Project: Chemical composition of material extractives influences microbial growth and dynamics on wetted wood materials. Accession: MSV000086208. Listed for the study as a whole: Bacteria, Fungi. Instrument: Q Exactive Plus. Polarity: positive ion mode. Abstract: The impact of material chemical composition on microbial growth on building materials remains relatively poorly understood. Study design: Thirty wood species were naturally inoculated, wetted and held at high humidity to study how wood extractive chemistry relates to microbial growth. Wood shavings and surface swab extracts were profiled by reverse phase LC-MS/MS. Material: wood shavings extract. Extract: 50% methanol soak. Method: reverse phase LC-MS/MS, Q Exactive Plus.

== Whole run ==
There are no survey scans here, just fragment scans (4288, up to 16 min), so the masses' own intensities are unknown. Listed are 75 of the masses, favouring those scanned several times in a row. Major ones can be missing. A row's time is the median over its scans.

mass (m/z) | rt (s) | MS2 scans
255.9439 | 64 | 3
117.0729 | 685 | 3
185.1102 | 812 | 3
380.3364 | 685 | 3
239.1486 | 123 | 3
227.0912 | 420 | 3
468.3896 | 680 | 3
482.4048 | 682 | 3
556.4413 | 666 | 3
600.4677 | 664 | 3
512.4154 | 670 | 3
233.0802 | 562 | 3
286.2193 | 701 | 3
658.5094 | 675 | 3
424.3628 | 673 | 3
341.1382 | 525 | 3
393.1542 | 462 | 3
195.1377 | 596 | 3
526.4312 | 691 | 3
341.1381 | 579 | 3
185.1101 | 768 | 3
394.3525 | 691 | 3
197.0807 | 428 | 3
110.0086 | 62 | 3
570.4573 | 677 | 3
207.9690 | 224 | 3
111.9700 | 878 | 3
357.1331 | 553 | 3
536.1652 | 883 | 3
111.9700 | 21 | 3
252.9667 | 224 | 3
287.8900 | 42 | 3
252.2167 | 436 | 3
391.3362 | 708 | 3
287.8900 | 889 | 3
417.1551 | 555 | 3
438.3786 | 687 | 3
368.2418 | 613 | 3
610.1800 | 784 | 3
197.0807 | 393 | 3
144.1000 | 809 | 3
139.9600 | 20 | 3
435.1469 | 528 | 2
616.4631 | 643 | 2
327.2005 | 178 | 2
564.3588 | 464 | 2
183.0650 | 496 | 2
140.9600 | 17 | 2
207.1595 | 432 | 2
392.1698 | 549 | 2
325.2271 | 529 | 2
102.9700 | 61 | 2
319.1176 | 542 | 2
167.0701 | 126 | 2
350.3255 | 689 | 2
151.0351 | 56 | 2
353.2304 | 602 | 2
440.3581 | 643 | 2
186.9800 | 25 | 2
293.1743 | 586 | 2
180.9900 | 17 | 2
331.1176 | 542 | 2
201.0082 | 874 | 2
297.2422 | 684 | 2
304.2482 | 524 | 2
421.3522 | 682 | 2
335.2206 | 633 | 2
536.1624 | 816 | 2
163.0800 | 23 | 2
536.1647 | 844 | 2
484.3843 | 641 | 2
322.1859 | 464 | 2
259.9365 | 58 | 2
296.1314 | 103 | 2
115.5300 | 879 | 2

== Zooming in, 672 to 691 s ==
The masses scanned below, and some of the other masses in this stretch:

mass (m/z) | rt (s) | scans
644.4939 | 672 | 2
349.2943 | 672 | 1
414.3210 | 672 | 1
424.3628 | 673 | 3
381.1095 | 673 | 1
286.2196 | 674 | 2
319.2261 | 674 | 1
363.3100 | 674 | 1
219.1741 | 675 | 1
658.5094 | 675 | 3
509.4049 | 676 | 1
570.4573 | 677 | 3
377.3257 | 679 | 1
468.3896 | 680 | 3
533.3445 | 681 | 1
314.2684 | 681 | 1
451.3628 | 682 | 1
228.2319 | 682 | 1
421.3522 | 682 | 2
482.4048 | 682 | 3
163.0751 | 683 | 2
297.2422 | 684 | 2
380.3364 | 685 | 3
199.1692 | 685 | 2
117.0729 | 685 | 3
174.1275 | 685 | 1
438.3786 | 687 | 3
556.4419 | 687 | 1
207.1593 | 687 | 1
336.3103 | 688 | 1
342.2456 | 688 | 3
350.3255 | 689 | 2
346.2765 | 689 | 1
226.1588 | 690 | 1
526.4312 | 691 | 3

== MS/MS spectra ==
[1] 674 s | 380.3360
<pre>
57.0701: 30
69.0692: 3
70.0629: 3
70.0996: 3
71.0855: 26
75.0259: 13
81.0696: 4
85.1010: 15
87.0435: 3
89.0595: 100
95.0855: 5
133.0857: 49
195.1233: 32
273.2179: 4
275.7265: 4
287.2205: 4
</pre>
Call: Likely 3,6,9,12-Tetraoxatetracosan-1-ol, CCCCCCCCCCCCOCCOCCOCCOCCO or a close isomer (C20H42O5, [M+NH4]+). Estimated probability 0.79. Likely class: Organooxygen compounds.
Annotated peaks:
195.1233: C8H19O5+
95.0855: C7H11+
85.1010: C6H13+
71.0855: C5H11+
57.0701: C4H9+

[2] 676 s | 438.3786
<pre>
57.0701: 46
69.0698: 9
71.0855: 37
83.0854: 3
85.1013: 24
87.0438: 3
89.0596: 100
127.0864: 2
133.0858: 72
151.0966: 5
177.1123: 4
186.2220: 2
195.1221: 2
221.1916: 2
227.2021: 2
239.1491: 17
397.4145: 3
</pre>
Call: C23H52NO6+; most likely C23H48O6 as [M+NH4]+. No structure assigned. Estimated probability 0.97. Likely class: Organooxygen compounds.
Annotated peaks:
239.1491: C10H23O6+
151.0966: C6H15O4+
85.1013: C6H13+
71.0855: C5H11+
69.0698: C5H9+
57.0701: C4H9+

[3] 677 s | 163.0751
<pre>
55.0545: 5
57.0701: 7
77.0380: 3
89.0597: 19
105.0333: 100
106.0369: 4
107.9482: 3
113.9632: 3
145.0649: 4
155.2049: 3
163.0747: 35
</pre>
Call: The ion is C10H11O2+. Estimated probability 1.00.
Annotated peaks:
163.0747: C10H11O2+ precursor
105.0333: C7H5O+ (C3H6O lost)
55.0545: C4H7+

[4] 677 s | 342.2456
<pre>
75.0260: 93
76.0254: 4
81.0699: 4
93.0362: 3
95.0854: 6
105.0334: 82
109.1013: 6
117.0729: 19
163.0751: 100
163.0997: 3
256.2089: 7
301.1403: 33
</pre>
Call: Tentative formulas, best first: C19H36NO2S+ 0.86. The first would be C19H35NO2S as [M+H]+. Under C19H36NO2S+: assigned product ions: 256.2089 C15H30NS+, 163.0751 C10H11O2+, 117.0729 C6H13S+, 109.1013 C8H13+, 105.0334 C7H5O+, 95.0854 C7H11+, 75.0260 C3H7S+. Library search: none.

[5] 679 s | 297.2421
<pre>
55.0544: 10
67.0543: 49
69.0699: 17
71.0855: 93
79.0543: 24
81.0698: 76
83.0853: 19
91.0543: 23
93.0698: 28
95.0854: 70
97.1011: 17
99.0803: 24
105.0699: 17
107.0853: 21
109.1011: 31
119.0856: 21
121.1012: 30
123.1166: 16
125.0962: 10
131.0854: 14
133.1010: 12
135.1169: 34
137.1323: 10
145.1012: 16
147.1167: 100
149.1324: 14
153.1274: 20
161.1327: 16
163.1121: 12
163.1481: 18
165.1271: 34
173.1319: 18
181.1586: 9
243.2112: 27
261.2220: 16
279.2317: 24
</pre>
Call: The ion is C18H33O3+. Estimated probability 1.00.
Annotated peaks:
279.2317: C18H31O2+ (H2O lost)
261.2220: C18H29O+ (2 H2O lost)
243.2112: C18H27+ (3 H2O lost)
181.1586: C12H21O+
165.1271: C11H17O+
163.1481: C12H19+
163.1121: C11H15O+
161.1327: C12H17+
153.1274: C10H17O+
149.1324: C11H17+
147.1167: C11H15+
145.1012: C11H13+
137.1323: C10H17+
135.1169: C10H15+
133.1010: C10H13+
131.0854: C10H11+
125.0962: C8H13O+
123.1166: C9H15+
121.1012: C9H13+
119.0856: C9H11+
109.1011: C8H13+
107.0853: C8H11+
105.0699: C8H9+
99.0803: C6H11O+
97.1011: C7H13+
95.0854: C7H11+
93.0698: C7H9+
91.0543: C7H7+
83.0853: C6H11+
81.0698: C6H9+
79.0543: C6H7+
71.0855: C5H11+
69.0699: C5H9+
67.0543: C5H7+
55.0544: C4H7+

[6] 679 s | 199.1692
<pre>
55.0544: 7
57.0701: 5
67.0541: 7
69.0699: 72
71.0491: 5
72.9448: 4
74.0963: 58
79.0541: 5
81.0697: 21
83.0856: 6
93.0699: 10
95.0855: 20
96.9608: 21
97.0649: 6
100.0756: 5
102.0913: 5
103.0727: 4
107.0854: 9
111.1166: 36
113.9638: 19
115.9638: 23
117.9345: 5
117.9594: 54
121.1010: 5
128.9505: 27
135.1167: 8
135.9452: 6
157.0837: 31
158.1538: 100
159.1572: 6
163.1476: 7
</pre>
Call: C12H23O2+; most likely C12H22O2 as [M+H]+. No structure assigned. Some main peaks are unassigned, so the spectrum may be mixed.

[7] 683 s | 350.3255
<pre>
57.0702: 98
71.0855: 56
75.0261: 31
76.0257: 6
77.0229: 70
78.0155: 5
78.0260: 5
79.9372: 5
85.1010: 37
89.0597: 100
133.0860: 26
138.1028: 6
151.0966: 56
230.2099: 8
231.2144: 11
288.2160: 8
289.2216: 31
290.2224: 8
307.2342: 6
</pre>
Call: [M+NH4]+ of C19H40O4; a weak lead is 2-[2-(2-tridecoxyethoxy)ethoxy]ethanol, CCCCCCCCCCCCCOCCOCCOCCO or something close to it. Estimated probability 0.66.
Annotated peaks:
151.0966: C6H15O4+
85.1010: C6H13+
77.0229: C2H5O3+
71.0855: C5H11+
57.0702: C4H9+

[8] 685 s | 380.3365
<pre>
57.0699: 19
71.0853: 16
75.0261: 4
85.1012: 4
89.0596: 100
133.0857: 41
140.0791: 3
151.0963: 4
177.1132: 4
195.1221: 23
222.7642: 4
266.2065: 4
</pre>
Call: Likely 3,6,9,12-Tetraoxatetracosan-1-ol, CCCCCCCCCCCCOCCOCCOCCOCCO or a close isomer (C20H42O5, [M+NH4]+). Estimated probability 0.80. Likely class: Organooxygen compounds.
Annotated peaks:
195.1221: C8H19O5+
151.0963: C6H15O4+
85.1012: C6H13+
71.0853: C5H11+
57.0699: C4H9+

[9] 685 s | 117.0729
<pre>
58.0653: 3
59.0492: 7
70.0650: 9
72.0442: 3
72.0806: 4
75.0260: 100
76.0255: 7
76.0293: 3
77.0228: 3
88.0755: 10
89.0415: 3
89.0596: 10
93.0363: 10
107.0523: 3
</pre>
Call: Mass differences fit C3H6 to 75.0260. Formula: undetermined. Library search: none.

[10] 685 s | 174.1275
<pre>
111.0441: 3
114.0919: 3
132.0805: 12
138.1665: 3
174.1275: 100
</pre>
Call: C12H16N+; most likely C12H15N as [M+H]+. No structure assigned. Estimated probability 0.95.
Annotated peaks:
174.1275: C12H16N+ precursor
132.0805: C9H10N+ (C3H6 lost)

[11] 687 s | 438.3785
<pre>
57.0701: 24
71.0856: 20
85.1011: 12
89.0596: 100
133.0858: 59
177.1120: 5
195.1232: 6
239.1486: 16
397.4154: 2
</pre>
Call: C23H52NO6+; most likely C23H48O6 as [M+NH4]+. No structure assigned. Estimated probability 0.97. Likely class: Organooxygen compounds.
Annotated peaks:
239.1486: C10H23O6+
195.1232: C8H19O5+
85.1011: C6H13+
71.0856: C5H11+
57.0701: C4H9+

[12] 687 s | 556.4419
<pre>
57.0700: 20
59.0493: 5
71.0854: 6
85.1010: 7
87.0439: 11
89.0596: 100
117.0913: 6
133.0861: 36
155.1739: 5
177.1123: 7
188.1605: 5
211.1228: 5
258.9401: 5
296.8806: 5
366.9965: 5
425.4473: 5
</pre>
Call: Likely Octaethylene glycol monododecyl ether, CCCCCCCCCCCCOCCOCCOCCOCCOCCOCCOCCOCCO or a close isomer (C28H58O9, [M+NH4]+). Estimated probability 0.73. Likely class: Organooxygen compounds.
Annotated peaks:
177.1123: C8H17O4+
133.0861: C6H13O3+
117.0913: C6H13O2+
89.0596: C4H9O2+
87.0439: C4H7O2+
85.1010: C6H13+
71.0854: C5H11+
59.0493: C3H7O+
57.0700: C4H9+

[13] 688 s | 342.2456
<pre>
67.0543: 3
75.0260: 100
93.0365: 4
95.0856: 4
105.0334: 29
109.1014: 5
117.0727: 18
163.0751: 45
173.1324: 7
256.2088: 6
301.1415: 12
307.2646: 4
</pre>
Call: Ion formula probably C19H36NO2S+. A better scan would help confirm this. Estimated probability 0.81.
Annotated peaks:
256.2088: C15H30NS+ (C4H6O2 lost)
173.1324: C13H17+
163.0751: C10H11O2+
117.0727: C6H13S+
109.1014: C8H13+
105.0334: C7H5O+
93.0365: C3H9OS+
75.0260: C3H7S+

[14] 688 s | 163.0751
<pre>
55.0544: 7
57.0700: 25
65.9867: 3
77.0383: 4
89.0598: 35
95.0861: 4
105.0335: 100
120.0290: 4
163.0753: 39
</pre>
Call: The ion is C10H11O2+. Estimated probability 1.00.
Annotated peaks:
163.0753: C10H11O2+ precursor
105.0335: C7H5O+ (C3H6O lost)
55.0544: C4H7+

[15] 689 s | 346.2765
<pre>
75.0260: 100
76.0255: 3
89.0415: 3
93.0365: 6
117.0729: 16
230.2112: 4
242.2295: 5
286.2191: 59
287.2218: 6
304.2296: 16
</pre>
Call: Mass differences fit C3H6 to 304.2296. Tentative formulas, best first: C19H40NO2S+ 0.16. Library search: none.

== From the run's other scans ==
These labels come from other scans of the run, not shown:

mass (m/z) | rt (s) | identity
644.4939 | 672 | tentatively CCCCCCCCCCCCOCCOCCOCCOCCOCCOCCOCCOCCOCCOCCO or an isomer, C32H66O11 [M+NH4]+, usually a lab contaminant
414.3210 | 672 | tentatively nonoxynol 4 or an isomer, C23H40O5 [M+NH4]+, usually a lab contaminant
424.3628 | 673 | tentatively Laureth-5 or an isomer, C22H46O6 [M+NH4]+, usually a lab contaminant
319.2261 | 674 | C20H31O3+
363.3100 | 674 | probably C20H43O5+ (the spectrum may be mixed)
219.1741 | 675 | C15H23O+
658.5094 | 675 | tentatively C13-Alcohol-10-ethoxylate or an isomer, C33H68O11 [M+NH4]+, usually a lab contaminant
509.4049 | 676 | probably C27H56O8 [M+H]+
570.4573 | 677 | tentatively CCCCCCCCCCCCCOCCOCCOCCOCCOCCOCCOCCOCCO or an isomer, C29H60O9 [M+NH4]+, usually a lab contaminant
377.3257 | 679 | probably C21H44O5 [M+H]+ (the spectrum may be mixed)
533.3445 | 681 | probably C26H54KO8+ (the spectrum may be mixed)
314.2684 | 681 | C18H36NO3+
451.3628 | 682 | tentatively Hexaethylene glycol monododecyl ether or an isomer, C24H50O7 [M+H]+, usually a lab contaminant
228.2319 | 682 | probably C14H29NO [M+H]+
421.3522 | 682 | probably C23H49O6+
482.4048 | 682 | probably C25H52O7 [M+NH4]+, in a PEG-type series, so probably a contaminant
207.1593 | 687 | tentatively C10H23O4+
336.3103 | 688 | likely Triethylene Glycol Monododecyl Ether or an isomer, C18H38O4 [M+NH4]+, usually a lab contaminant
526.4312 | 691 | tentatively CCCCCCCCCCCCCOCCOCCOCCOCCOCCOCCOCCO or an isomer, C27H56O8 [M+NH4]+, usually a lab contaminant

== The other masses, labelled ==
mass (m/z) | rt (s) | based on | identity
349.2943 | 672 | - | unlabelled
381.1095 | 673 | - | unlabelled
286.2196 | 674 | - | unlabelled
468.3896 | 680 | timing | probably [M+NH4]+ of the molecule that gives 451.3628 (tentatively Hexaethylene glycol monododecyl ether or an isomer), usually a lab contaminant
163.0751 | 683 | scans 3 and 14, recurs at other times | C10H11O2+ (perhaps background, or a peak's tail)
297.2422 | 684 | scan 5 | C18H33O3+
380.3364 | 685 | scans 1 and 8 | likely 3,6,9,12-Tetraoxatetracosan-1-ol or an isomer, C20H42O5 [M+NH4]+, usually a lab contaminant
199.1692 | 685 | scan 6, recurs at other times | probably C12H22O2 [M+H]+ (the spectrum may be mixed) (perhaps background, or a peak's tail)
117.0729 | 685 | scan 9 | unlabelled
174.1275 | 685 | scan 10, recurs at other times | probably C12H15N [M+H]+ (perhaps background, or a peak's tail)
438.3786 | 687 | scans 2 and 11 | probably C23H48O6 [M+NH4]+, in a PEG-type series, so probably a contaminant
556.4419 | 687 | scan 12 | likely Octaethylene glycol monododecyl ether or an isomer, C28H58O9 [M+NH4]+, usually a lab contaminant
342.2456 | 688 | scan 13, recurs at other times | tentatively C19H36NO2S+ (perhaps background, or a peak's tail)
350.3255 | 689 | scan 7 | tentatively 2-[2-(2-tridecoxyethoxy)ethoxy]ethanol or an isomer, C19H40O4 [M+NH4]+, usually a lab contaminant
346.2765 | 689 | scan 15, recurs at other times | unlabelled (perhaps background, or a peak's tail)
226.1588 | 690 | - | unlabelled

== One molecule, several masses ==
- At 682 s, 2 masses probably come from one molecule, tentatively Hexaethylene glycol monododecyl ether or an isomer (C24H50O7), usually a lab contaminant: 451.3628 [M+H]+ and 468.3896 [M+NH4]+.